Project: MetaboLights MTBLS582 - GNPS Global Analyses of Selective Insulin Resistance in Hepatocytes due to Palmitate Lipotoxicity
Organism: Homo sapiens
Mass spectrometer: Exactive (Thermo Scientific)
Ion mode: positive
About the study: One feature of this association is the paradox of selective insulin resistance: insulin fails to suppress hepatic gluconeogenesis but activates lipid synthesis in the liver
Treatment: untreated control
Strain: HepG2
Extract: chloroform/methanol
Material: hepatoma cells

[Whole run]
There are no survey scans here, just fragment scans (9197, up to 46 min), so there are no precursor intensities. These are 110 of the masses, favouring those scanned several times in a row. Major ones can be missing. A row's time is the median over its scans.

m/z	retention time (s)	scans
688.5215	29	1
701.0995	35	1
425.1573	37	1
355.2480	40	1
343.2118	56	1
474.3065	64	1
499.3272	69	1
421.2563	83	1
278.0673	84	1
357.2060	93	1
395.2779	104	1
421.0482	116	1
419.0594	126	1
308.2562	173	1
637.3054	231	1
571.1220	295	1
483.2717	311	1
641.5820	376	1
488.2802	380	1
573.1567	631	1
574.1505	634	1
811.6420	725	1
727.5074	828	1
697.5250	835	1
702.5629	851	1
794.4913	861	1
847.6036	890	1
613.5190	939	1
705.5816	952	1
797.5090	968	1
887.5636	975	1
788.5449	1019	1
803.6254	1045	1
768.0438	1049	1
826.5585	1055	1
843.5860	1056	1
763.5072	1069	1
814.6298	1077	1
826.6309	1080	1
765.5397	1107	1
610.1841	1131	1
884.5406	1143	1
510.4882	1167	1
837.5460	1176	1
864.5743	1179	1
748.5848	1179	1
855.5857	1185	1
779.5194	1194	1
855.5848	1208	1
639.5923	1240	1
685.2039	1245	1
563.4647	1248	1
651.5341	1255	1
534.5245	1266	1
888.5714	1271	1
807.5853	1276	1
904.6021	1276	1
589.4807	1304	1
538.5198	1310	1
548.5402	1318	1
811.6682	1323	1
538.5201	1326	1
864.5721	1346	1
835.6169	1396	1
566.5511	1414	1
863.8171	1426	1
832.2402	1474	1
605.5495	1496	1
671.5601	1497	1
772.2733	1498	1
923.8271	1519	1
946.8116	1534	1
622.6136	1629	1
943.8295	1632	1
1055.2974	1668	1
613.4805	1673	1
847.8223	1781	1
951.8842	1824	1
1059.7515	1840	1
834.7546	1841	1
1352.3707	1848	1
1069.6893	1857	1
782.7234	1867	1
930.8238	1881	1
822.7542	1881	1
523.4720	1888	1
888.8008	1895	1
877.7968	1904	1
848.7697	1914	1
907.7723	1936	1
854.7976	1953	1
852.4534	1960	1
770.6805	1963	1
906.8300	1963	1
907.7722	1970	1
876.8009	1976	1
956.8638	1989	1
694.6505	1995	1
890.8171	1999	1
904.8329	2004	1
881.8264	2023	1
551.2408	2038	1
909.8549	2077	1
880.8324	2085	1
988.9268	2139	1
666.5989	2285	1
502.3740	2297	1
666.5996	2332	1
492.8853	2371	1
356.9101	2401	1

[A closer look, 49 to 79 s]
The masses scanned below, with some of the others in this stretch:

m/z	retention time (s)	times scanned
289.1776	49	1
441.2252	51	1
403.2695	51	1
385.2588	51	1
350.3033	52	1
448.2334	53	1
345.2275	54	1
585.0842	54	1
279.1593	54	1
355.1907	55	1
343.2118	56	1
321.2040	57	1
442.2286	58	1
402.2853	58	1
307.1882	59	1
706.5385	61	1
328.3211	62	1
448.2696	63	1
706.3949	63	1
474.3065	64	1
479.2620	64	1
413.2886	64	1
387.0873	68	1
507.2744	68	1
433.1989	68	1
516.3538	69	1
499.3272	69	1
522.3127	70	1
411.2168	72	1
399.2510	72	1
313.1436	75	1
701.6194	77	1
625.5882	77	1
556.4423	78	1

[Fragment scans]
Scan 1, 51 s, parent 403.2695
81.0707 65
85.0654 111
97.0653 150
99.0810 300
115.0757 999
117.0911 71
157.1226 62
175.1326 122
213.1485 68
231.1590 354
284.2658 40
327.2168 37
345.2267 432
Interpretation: Small ions: 157.1226 C9H17O2+, 117.0911 C6H13O2+, 115.0757 C6H11O2+, 99.0810 C6H11O+, 97.0653 C6H9O+, 85.0654 C5H9O+, 81.0707 C6H9+.

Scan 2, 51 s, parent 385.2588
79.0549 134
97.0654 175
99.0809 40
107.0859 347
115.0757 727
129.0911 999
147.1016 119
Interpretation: Formula candidates: C21H37O6+, score 0.90. Top candidate: [M+H]+ of C21H36O6. Under C21H37O6+: peaks explained: 147.1016 C7H15O3+, 129.0911 C7H13O2+, 115.0757 C6H11O2+, 107.0859 C8H11+, 99.0809 C6H11O+, 97.0654 C6H9O+, 79.0549 C6H7+.

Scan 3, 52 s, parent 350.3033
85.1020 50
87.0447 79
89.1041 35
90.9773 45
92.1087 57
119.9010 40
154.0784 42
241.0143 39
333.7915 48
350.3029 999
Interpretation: Tentative composition C20H41NNaO2+. Another ion of the same compound would help confirm this.

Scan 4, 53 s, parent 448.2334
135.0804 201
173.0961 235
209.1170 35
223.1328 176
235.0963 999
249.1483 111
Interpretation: Tentative composition C24H34NO7+.

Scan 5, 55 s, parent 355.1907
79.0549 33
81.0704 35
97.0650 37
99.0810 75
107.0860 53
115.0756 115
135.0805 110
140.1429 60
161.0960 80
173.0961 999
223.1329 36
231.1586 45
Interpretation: C22H27O4+; most likely C22H26O4 as [M+H]+. No structure assigned. Class: Benzene and substituted derivatives.
Peak formulas, by exact mass:
  m/z 99.0810 C6H11O+
  m/z 107.0860 C8H11+
  m/z 115.0756 C6H11O2+
  m/z 135.0805 C9H11O+
  m/z 161.0960 C11H13O+ loss of C11H14O3
  m/z 173.0961 C12H13O+ loss of C10H14O3
Candidates for C22H26O4 [M+H]+, with the chance of each:
  0.17 C#CCOc1ccc(C(C)(C)c2ccc(OCC(O)COC)cc2)cc1 (in silico)
  0.83 something else

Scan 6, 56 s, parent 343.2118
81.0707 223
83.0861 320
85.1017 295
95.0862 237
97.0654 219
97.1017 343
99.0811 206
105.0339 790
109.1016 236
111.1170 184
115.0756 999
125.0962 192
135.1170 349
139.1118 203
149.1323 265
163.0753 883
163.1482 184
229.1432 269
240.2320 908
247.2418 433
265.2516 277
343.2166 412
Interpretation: Neutral losses: C6H12O6 to 163.1482. Small ions: 163.1482 C12H19+, 139.1118 C9H15O+, 135.1170 C10H15+, 125.0962 C8H13O+, 115.0756 C6H11O2+, 111.1170 C8H15+, 109.1016 C8H13+, 99.0811 C6H11O+, 97.1017 C7H13+, 97.0654 C6H9O+, 95.0862 C7H11+, 85.1017 C6H13+, 83.0861 C6H11+, 81.0707 C6H9+.

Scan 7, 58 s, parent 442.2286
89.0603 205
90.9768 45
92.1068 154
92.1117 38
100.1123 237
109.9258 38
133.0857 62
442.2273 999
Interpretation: Small ions: 100.1123 C6H14N+, 89.0603 C4H9O2+. Often a marker: 89.0603 (polyethylene glycol unit); isomers are possible.

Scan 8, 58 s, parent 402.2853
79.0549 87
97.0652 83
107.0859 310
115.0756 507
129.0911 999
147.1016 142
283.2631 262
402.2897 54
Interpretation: Formula candidates: C21H40NO6+, score 0.81. Under C21H40NO6+: assigned ions: 147.1016 C7H15O3+, 129.0911 C7H13O2+, 115.0756 C6H11O2+, 107.0859 C8H11+, 97.0652 C6H9O+, 79.0549 C6H7+.

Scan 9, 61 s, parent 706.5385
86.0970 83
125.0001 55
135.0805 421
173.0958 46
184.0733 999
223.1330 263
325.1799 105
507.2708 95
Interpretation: Level 3: PC 30:0 | C38H76NO8P | [M+H]+. Only the total of carbons and double bonds is known.
Peak formulas, by exact mass:
  m/z 86.0970 C5H12N+
  m/z 125.0001 C2H6O4P+
  m/z 135.0805 C9H11O+
  m/z 173.0958 C12H13O+
  m/z 184.0733 C5H15NO4P+
  m/z 223.1330 C13H19O3+
  m/z 325.1799 C21H25O3+

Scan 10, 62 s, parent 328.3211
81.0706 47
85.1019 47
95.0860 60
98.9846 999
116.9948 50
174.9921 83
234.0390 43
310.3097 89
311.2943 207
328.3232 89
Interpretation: Tentative composition C20H42NO2+. This spectrum alone may not be enough to confirm it. Some main peaks are unassigned, so the spectrum may be mixed.

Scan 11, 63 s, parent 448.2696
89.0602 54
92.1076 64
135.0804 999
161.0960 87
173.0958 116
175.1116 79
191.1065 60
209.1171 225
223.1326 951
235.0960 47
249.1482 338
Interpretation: Tentatively C=CCOCC(O)COc1ccc(C(C)(C)c2ccc(OCC(O)COC)cc2)cc1 (C25H34O6, [M+NH4]+).
Peak formulas, by exact mass:
  m/z 135.0804 C9H11O+
  m/z 161.0960 C11H13O+
  m/z 173.0958 C12H13O+
  m/z 175.1116 C12H15O+
  m/z 191.1065 C12H15O2+
  m/z 209.1171 C12H17O3+
Candidates for C25H34O6 [M+NH4]+, with the chance of each:
  0.62 C=CCOCC(O)COc1ccc(C(C)(C)c2ccc(OCC(O)COC)cc2)cc1
  0.38 something else

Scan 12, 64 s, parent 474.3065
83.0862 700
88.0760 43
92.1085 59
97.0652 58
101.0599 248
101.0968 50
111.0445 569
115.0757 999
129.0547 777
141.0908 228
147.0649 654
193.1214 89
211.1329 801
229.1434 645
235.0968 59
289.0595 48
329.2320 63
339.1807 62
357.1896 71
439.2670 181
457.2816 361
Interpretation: The ion is C24H44NO8+.
Peak formulas, by exact mass:
  m/z 83.0862 C6H11+
  m/z 97.0652 C6H9O+
  m/z 101.0599 C5H9O2+
  m/z 101.0968 C6H13O+
  m/z 111.0445 C6H7O2+
  m/z 115.0757 C6H11O2+
  m/z 129.0547 C6H9O3+
  m/z 141.0908 C8H13O2+
  m/z 147.0649 C6H11O4+
  m/z 211.1329 C12H19O3+
  m/z 229.1434 C12H21O4+
  m/z 235.0968 C13H15O4+
  m/z 457.2816 C24H41O8+ loss of NH3

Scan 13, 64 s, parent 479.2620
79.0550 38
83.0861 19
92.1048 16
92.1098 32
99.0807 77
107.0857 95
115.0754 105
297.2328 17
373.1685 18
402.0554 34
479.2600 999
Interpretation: Small ions: 115.0754 C6H11O2+, 107.0857 C8H11+, 99.0807 C6H11O+, 83.0861 C6H11+, 79.0550 C6H7+. Formula candidates: C24H40NaO8+, score 0.17.

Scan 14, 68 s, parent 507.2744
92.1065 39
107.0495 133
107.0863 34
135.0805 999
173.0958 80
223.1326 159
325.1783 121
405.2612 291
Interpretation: Small ions: 135.0805 C9H11O+, 107.0495 C7H7O+.

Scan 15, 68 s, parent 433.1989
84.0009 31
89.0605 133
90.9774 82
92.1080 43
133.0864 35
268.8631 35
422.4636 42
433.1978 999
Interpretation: Small ions: 133.0864 C6H13O3+, 89.0605 C4H9O2+. Often a marker: 133.0864 (polyethylene glycol unit), 89.0605 (polyethylene glycol unit); isomers are possible.

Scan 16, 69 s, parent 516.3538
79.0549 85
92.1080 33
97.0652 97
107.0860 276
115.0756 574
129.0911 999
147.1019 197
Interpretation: Formula candidates: C27H50NO8+, score 0.51. Under C27H50NO8+: assigned ions: 147.1019 C7H15O3+, 129.0911 C7H13O2+, 115.0756 C6H11O2+, 107.0860 C8H11+, 97.0652 C6H9O+, 79.0549 C6H7+.

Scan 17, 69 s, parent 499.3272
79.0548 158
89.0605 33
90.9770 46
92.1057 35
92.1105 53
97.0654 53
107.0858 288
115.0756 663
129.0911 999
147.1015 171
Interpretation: Formula candidates: C27H47O8+, score 0.56. Under C27H47O8+: assigned ions: 147.1015 C7H15O3+, 129.0911 C7H13O2+, 115.0756 C6H11O2+, 107.0858 C8H11+, 97.0654 C6H9O+, 79.0548 C6H7+.

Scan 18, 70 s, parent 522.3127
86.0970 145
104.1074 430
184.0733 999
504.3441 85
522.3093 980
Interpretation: Small ions: 104.1074 C5H14NO+, 86.0970 C5H12N+. Often a marker: 104.1074 (choline); isomers are possible.

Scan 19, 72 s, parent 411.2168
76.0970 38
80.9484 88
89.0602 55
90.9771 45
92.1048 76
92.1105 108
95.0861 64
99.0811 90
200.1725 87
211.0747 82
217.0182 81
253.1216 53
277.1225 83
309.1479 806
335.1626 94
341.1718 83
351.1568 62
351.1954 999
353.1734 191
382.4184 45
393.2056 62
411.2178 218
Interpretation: Small ions: 99.0811 C6H11O+, 95.0861 C7H11+, 89.0602 C4H9O2+.

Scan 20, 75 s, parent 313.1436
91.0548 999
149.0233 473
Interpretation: Likely Benzyl butyl phthalate, CCCCOC(=O)c1ccccc1C(=O)OCc1ccccc1 or a close isomer (C19H20O4, [M+H]+).
Peak formulas, by exact mass:
  m/z 91.0548 C7H7+
  m/z 149.0233 C8H5O3+ loss of C11H16O

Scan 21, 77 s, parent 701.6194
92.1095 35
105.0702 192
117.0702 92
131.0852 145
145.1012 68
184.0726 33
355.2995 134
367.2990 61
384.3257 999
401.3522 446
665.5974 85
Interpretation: Tentative composition C44H81N2O4+. Class: Fatty Acyls.
Peak formulas, by exact mass:
  m/z 105.0702 C8H9+
  m/z 117.0702 C9H9+
  m/z 131.0852 C10H11+
  m/z 145.1012 C11H13+
Candidates for C44H80N2O4 [M+H]+, with the chance of each:
  0.33 CCCCCCC(O)CCCCCCCCCCC(=O)NCc1cccc(CNC(=O)CCCCCCCCCCC(O)CCCCCC)c1
  0.67 something else

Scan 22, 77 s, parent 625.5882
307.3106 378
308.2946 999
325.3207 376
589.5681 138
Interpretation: The ion is C38H77N2O4+.

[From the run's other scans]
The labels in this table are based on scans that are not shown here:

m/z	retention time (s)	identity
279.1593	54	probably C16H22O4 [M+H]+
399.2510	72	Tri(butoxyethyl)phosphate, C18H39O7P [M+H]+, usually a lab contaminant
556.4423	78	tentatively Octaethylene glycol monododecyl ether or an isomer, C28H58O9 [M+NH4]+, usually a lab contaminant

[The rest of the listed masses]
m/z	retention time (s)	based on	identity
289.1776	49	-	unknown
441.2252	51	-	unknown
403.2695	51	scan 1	unknown
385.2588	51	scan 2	unknown
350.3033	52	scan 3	tentatively C20H41NNaO2+
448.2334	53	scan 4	tentatively C24H34NO7+
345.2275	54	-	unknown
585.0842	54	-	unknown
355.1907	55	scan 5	probably C22H26O4 [M+H]+
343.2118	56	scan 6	unknown
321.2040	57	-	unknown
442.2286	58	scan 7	unknown
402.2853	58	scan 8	unknown
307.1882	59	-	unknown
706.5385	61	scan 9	PC 30:0, C38H76NO8P [M+H]+
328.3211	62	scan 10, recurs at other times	tentatively C20H42NO2+ (the spectrum may be mixed) (perhaps background, or a peak's tail)
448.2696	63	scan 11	tentatively C=CCOCC(O)COc1ccc(C(C)(C)c2ccc(OCC(O)COC)cc2)cc1, C25H34O6 [M+NH4]+, usually a lab contaminant
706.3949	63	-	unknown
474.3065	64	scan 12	C24H44NO8+
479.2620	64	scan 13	unknown
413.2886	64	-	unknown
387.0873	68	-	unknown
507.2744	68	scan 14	unknown
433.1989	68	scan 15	unknown
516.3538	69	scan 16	unknown
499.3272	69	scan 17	unknown
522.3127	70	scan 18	unknown
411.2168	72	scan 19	unknown
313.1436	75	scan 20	likely Benzyl butyl phthalate or an isomer, C19H20O4 [M+H]+, usually a lab contaminant
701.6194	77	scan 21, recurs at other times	tentatively C44H81N2O4+ (perhaps background, or a peak's tail)
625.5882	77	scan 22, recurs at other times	probably C38H77N2O4+ (perhaps background, or a peak's tail)